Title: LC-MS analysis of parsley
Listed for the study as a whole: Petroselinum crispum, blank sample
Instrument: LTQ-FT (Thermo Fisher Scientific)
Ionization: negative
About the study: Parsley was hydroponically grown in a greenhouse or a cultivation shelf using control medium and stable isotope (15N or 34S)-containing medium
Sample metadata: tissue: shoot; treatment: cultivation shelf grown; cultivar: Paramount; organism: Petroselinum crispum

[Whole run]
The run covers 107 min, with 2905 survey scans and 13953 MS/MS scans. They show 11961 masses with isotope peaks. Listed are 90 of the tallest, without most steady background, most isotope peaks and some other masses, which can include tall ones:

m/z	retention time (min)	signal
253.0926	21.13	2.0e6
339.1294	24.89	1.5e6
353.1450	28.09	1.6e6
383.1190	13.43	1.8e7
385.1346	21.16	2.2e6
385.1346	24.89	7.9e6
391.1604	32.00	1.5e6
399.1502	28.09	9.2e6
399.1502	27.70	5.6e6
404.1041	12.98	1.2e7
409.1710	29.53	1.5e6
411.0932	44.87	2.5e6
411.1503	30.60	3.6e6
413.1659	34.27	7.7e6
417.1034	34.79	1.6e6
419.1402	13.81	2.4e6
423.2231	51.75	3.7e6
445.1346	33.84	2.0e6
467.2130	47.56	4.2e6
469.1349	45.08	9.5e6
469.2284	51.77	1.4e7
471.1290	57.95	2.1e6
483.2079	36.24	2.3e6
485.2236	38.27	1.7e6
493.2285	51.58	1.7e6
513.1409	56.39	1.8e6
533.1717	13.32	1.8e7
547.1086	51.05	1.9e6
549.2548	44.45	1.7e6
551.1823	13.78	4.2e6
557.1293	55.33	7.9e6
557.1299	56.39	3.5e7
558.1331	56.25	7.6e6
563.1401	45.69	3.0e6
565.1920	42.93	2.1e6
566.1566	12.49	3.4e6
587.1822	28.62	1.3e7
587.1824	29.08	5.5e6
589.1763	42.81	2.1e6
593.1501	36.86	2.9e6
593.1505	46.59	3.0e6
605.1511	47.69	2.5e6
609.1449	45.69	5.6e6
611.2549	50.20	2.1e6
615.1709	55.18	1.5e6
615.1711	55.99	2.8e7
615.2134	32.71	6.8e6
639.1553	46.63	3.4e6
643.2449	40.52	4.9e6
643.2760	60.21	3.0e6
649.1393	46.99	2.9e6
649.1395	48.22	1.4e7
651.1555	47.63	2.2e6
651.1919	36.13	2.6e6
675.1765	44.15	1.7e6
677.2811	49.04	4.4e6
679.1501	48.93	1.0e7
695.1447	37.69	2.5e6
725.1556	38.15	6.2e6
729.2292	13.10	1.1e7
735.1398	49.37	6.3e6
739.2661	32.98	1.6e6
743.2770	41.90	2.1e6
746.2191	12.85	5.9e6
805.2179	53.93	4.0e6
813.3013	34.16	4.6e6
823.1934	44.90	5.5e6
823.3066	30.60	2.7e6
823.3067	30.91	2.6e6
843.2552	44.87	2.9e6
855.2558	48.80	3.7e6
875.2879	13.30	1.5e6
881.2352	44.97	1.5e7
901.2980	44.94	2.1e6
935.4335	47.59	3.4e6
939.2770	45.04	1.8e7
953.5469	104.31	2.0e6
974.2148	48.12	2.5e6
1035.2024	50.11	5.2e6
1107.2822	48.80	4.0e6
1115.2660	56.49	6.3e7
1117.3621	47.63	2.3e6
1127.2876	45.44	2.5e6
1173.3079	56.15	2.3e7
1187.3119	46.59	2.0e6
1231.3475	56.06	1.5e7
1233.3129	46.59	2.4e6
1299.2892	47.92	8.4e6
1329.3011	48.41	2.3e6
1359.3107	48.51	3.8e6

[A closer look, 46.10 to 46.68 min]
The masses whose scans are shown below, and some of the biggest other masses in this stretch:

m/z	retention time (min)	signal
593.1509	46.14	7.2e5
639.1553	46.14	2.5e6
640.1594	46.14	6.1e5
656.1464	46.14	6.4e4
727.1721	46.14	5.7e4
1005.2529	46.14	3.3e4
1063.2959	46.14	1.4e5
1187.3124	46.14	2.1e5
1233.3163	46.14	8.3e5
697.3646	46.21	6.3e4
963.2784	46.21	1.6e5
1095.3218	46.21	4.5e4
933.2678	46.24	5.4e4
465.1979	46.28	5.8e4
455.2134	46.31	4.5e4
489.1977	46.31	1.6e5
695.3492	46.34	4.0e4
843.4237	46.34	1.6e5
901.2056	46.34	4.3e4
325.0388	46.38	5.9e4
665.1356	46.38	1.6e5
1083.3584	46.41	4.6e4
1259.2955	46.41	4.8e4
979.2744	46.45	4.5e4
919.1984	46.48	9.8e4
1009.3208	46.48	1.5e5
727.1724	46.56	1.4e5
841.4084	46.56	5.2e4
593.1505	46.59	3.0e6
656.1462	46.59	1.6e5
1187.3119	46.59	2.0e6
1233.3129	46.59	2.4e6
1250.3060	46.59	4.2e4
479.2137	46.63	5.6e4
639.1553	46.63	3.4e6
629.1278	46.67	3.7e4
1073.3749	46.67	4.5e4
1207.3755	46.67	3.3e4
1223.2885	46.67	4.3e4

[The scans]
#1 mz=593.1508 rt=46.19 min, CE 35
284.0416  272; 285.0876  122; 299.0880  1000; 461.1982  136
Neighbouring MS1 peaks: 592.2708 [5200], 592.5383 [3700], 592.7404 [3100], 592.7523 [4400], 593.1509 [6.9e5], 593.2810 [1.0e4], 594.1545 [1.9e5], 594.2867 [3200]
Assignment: Tentative composition C27H29O15-. This scan alone may not settle the call.

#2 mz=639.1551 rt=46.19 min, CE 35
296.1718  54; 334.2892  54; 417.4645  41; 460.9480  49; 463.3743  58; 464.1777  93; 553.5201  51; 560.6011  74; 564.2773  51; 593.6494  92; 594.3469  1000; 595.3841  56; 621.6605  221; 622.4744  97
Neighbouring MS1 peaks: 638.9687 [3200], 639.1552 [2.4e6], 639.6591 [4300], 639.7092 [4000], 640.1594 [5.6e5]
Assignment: Elutes with scan 1, and together they fit one molecule, C27H30O15, as [M-H]- there and [M+HCOO]- here. That would make the ion C28H31O17-.

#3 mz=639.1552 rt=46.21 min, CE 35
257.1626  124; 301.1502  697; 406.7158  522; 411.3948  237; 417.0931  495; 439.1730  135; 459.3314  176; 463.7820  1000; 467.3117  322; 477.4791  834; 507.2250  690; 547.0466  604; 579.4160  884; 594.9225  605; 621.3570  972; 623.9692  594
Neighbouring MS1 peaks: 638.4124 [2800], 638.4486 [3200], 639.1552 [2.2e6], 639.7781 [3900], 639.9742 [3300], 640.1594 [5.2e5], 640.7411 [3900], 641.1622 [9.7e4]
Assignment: Comes out with scan 1, and the two masses fit one molecule, C27H30O15, as [M-H]- there and [M+HCOO]- here. So this ion is probably C28H31O17-.

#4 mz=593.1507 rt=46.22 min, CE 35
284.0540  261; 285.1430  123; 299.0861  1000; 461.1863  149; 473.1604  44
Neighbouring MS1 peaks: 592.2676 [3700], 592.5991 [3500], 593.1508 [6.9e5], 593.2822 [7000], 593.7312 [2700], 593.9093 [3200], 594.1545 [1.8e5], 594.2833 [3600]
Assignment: Likely formula C27H30O15 ([M-H]-, ion C27H29O15-). This scan alone may not settle the call.
Peak assignments:
  284.0540 = C12H12O8-•
Ranked candidates for C27H30O15 [M-H]-:
  0.08 3'-Methoxyapiin, COc1cc(-c2cc(=O)c3c(O)cc(OC4OC(CO)C(O)C(O)C4OC4OCC(O)(CO)C4O)cc3o2)ccc1O
  0.03 COc1cc(-c2cc(=O)c3c(O)cc(OC4OC(CO)C(O)C(O)C4OC4OC(CO)C(O)C4O)cc3o2)ccc1O
  0.89 not listed

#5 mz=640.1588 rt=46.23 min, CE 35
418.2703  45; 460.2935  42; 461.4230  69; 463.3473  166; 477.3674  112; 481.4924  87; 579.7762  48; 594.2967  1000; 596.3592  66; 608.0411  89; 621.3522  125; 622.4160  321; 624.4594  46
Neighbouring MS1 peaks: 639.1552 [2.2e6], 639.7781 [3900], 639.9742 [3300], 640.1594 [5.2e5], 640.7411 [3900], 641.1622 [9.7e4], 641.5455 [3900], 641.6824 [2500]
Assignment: Tentative composition C28H31O17-. What was isolated is the M+1 isotope of that ion.

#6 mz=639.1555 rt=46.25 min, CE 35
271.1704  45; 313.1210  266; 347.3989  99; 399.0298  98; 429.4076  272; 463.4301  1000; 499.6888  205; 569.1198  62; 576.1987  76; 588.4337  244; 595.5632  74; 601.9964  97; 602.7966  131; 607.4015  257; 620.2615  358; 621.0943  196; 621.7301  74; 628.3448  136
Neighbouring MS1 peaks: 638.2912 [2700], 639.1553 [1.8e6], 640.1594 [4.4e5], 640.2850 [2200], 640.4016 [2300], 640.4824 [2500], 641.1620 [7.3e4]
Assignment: Comes out with scan 4, and the two masses fit one molecule, C27H30O15, as [M-H]- there and [M+HCOO]- here. The ion is then C28H31O17-.

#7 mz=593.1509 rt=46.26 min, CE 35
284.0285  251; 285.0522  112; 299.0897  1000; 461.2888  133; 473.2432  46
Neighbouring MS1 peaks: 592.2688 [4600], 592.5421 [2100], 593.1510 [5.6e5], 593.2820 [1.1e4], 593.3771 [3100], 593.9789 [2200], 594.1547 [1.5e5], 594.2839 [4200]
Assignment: The ion is C27H29O15-. This scan alone may not settle the call.

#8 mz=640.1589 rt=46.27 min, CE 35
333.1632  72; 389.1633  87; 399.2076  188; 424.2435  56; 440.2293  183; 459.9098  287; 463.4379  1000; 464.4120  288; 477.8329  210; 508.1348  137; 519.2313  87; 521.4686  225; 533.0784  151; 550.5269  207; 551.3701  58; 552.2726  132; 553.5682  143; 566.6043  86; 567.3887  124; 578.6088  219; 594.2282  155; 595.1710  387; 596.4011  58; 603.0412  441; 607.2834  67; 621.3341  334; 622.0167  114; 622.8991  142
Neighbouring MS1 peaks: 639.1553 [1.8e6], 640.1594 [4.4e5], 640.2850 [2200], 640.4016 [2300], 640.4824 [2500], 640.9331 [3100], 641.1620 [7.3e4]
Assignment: Tentative composition C28H31O17-. What was isolated is the M+1 isotope of that ion.

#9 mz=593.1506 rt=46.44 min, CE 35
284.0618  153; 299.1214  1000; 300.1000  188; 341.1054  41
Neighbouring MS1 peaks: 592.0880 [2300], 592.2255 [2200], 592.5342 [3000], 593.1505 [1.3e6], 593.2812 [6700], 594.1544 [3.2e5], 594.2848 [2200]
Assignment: Tentative composition C27H29O15-. This scan alone may not settle the call. Some main peaks are unassigned, so the spectrum may be mixed.

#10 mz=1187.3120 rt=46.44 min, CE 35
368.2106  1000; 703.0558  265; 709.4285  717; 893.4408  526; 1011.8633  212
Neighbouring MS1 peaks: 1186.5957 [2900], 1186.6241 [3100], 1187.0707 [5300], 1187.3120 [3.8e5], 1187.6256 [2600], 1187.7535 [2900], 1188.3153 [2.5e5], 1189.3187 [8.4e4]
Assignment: Tentative composition C54H59O30-. This scan alone may not settle the call. Some main peaks are unassigned, so the spectrum may be mixed.

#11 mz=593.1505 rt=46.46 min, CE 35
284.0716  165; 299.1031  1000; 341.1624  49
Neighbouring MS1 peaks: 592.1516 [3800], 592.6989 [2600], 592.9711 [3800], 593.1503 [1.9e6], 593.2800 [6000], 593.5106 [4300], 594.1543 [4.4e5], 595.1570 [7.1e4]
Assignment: The ion is C27H29O15-. This scan alone may not settle the call. Some main peaks are unassigned, so the spectrum may be mixed.

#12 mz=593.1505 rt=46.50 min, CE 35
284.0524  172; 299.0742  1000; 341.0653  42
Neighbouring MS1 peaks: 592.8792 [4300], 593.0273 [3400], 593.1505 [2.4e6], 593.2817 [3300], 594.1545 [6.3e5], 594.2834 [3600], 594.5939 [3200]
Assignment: The ion is C27H29O15-. This scan alone may not settle the call.

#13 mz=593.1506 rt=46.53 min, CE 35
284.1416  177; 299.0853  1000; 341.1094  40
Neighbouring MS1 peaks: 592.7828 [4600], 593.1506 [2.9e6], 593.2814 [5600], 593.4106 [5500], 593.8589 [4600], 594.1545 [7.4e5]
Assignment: Tentative composition C27H29O15-.

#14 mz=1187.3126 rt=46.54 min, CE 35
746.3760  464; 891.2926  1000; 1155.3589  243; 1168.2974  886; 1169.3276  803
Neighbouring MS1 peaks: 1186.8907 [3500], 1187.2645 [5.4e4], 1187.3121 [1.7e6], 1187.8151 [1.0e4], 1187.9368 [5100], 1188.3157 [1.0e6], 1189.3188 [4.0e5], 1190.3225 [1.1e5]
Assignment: Tentative composition C54H59O30-. Another ion of the same compound would help confirm this.

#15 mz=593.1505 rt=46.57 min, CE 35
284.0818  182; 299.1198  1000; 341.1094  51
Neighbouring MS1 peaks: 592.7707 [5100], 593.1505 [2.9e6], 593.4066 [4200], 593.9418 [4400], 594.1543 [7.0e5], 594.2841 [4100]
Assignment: Tentative composition C27H29O15-. This scan alone may not settle the call. Some main peaks are unassigned, so the spectrum may be mixed.

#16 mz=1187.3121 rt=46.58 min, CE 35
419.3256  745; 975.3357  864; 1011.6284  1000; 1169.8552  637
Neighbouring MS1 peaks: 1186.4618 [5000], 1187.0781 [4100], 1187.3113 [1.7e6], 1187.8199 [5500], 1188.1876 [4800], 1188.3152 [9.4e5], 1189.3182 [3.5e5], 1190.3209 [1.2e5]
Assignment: Tentative composition C54H59O30-. Another ion of the same compound would help confirm this. Some main peaks are unassigned, so the spectrum may be mixed.

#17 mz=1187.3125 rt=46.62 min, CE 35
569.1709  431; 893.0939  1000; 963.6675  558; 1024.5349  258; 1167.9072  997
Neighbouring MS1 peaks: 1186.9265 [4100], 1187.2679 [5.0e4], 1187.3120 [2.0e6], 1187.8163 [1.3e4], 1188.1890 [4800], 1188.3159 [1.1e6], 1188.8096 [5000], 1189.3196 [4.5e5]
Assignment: Tentative composition C54H59O30-. Another ion of the same compound would help confirm this. Some main peaks are unassigned, so the spectrum may be mixed.

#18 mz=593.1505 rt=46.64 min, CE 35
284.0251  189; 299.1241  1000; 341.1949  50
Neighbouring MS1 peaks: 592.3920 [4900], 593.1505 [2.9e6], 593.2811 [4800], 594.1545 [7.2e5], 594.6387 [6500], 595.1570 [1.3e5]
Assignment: Tentative composition C27H29O15-. This scan alone may not settle the call. Some main peaks are unassigned, so the spectrum may be mixed.

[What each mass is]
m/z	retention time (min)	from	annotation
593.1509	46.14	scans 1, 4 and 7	probably C27H30O15 [M-H]-
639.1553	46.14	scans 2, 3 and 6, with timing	probably [M+HCOO]- of the molecule that gives 593.1509 (C27H30O15)
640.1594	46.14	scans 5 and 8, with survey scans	probably an isotope peak of 639.1553
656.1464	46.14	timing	probably [M+NO3]- of the molecule that gives 593.1509 (C27H30O15)
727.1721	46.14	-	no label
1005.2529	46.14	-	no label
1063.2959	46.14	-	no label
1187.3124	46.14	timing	probably [2M-H]- of the molecule that gives 593.1509 (C27H30O15)
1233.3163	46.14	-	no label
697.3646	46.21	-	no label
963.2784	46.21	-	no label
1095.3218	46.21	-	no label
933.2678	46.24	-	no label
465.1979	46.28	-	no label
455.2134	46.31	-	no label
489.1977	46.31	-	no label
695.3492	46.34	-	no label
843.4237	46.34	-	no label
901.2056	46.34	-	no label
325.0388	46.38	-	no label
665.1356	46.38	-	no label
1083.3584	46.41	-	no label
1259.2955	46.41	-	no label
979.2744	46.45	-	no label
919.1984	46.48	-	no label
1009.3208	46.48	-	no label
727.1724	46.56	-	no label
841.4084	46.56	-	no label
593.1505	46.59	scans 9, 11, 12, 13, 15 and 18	tentatively C27H29O15- (the spectrum may be mixed), which with 639.1553, 629.1278 and 656.1462 fits [M-H]- of C27H30O15
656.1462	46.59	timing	probably [M+NO3]- of the molecule that gives 593.1505 (tentatively C27H30O15)
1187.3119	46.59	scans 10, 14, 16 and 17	tentatively C54H59O30- (the spectrum may be mixed), which with 1233.3129, 1223.2885 and 1250.3060 fits [M-H]- of C54H60O30
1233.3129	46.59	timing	probably [M+HCOO]- of the molecule that gives 1187.3119 (tentatively C54H60O30)
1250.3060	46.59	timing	probably [M+NO3]- of the molecule that gives 1187.3119 (tentatively C54H60O30)
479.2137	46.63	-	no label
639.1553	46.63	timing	probably [M+HCOO]- of the molecule that gives 593.1505 (tentatively C27H30O15)
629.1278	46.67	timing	probably [M+Cl]- of the molecule that gives 593.1505 (tentatively C27H30O15)
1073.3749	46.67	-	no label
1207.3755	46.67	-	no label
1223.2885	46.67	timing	probably [M+Cl]- of the molecule that gives 1187.3119 (tentatively C54H60O30)

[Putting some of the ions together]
- At 46.14 min, 4 masses probably come from one molecule, C27H30O15: 593.1509 [M-H]-, 639.1553 [M+HCOO]-, 656.1464 [M+NO3]- and 1187.3124 [2M-H]-.
- At 46.59 min, 4 masses probably come from one molecule, C27H30O15: 593.1505 [M-H]-, 639.1553 [M+HCOO]-, 629.1278 [M+Cl]- and 656.1462 [M+NO3]-.
- At 46.59 min, 4 masses probably come from one molecule, C54H60O30: 1187.3119 [M-H]-, 1233.3129 [M+HCOO]-, 1223.2885 [M+Cl]- and 1250.3060 [M+NO3]-.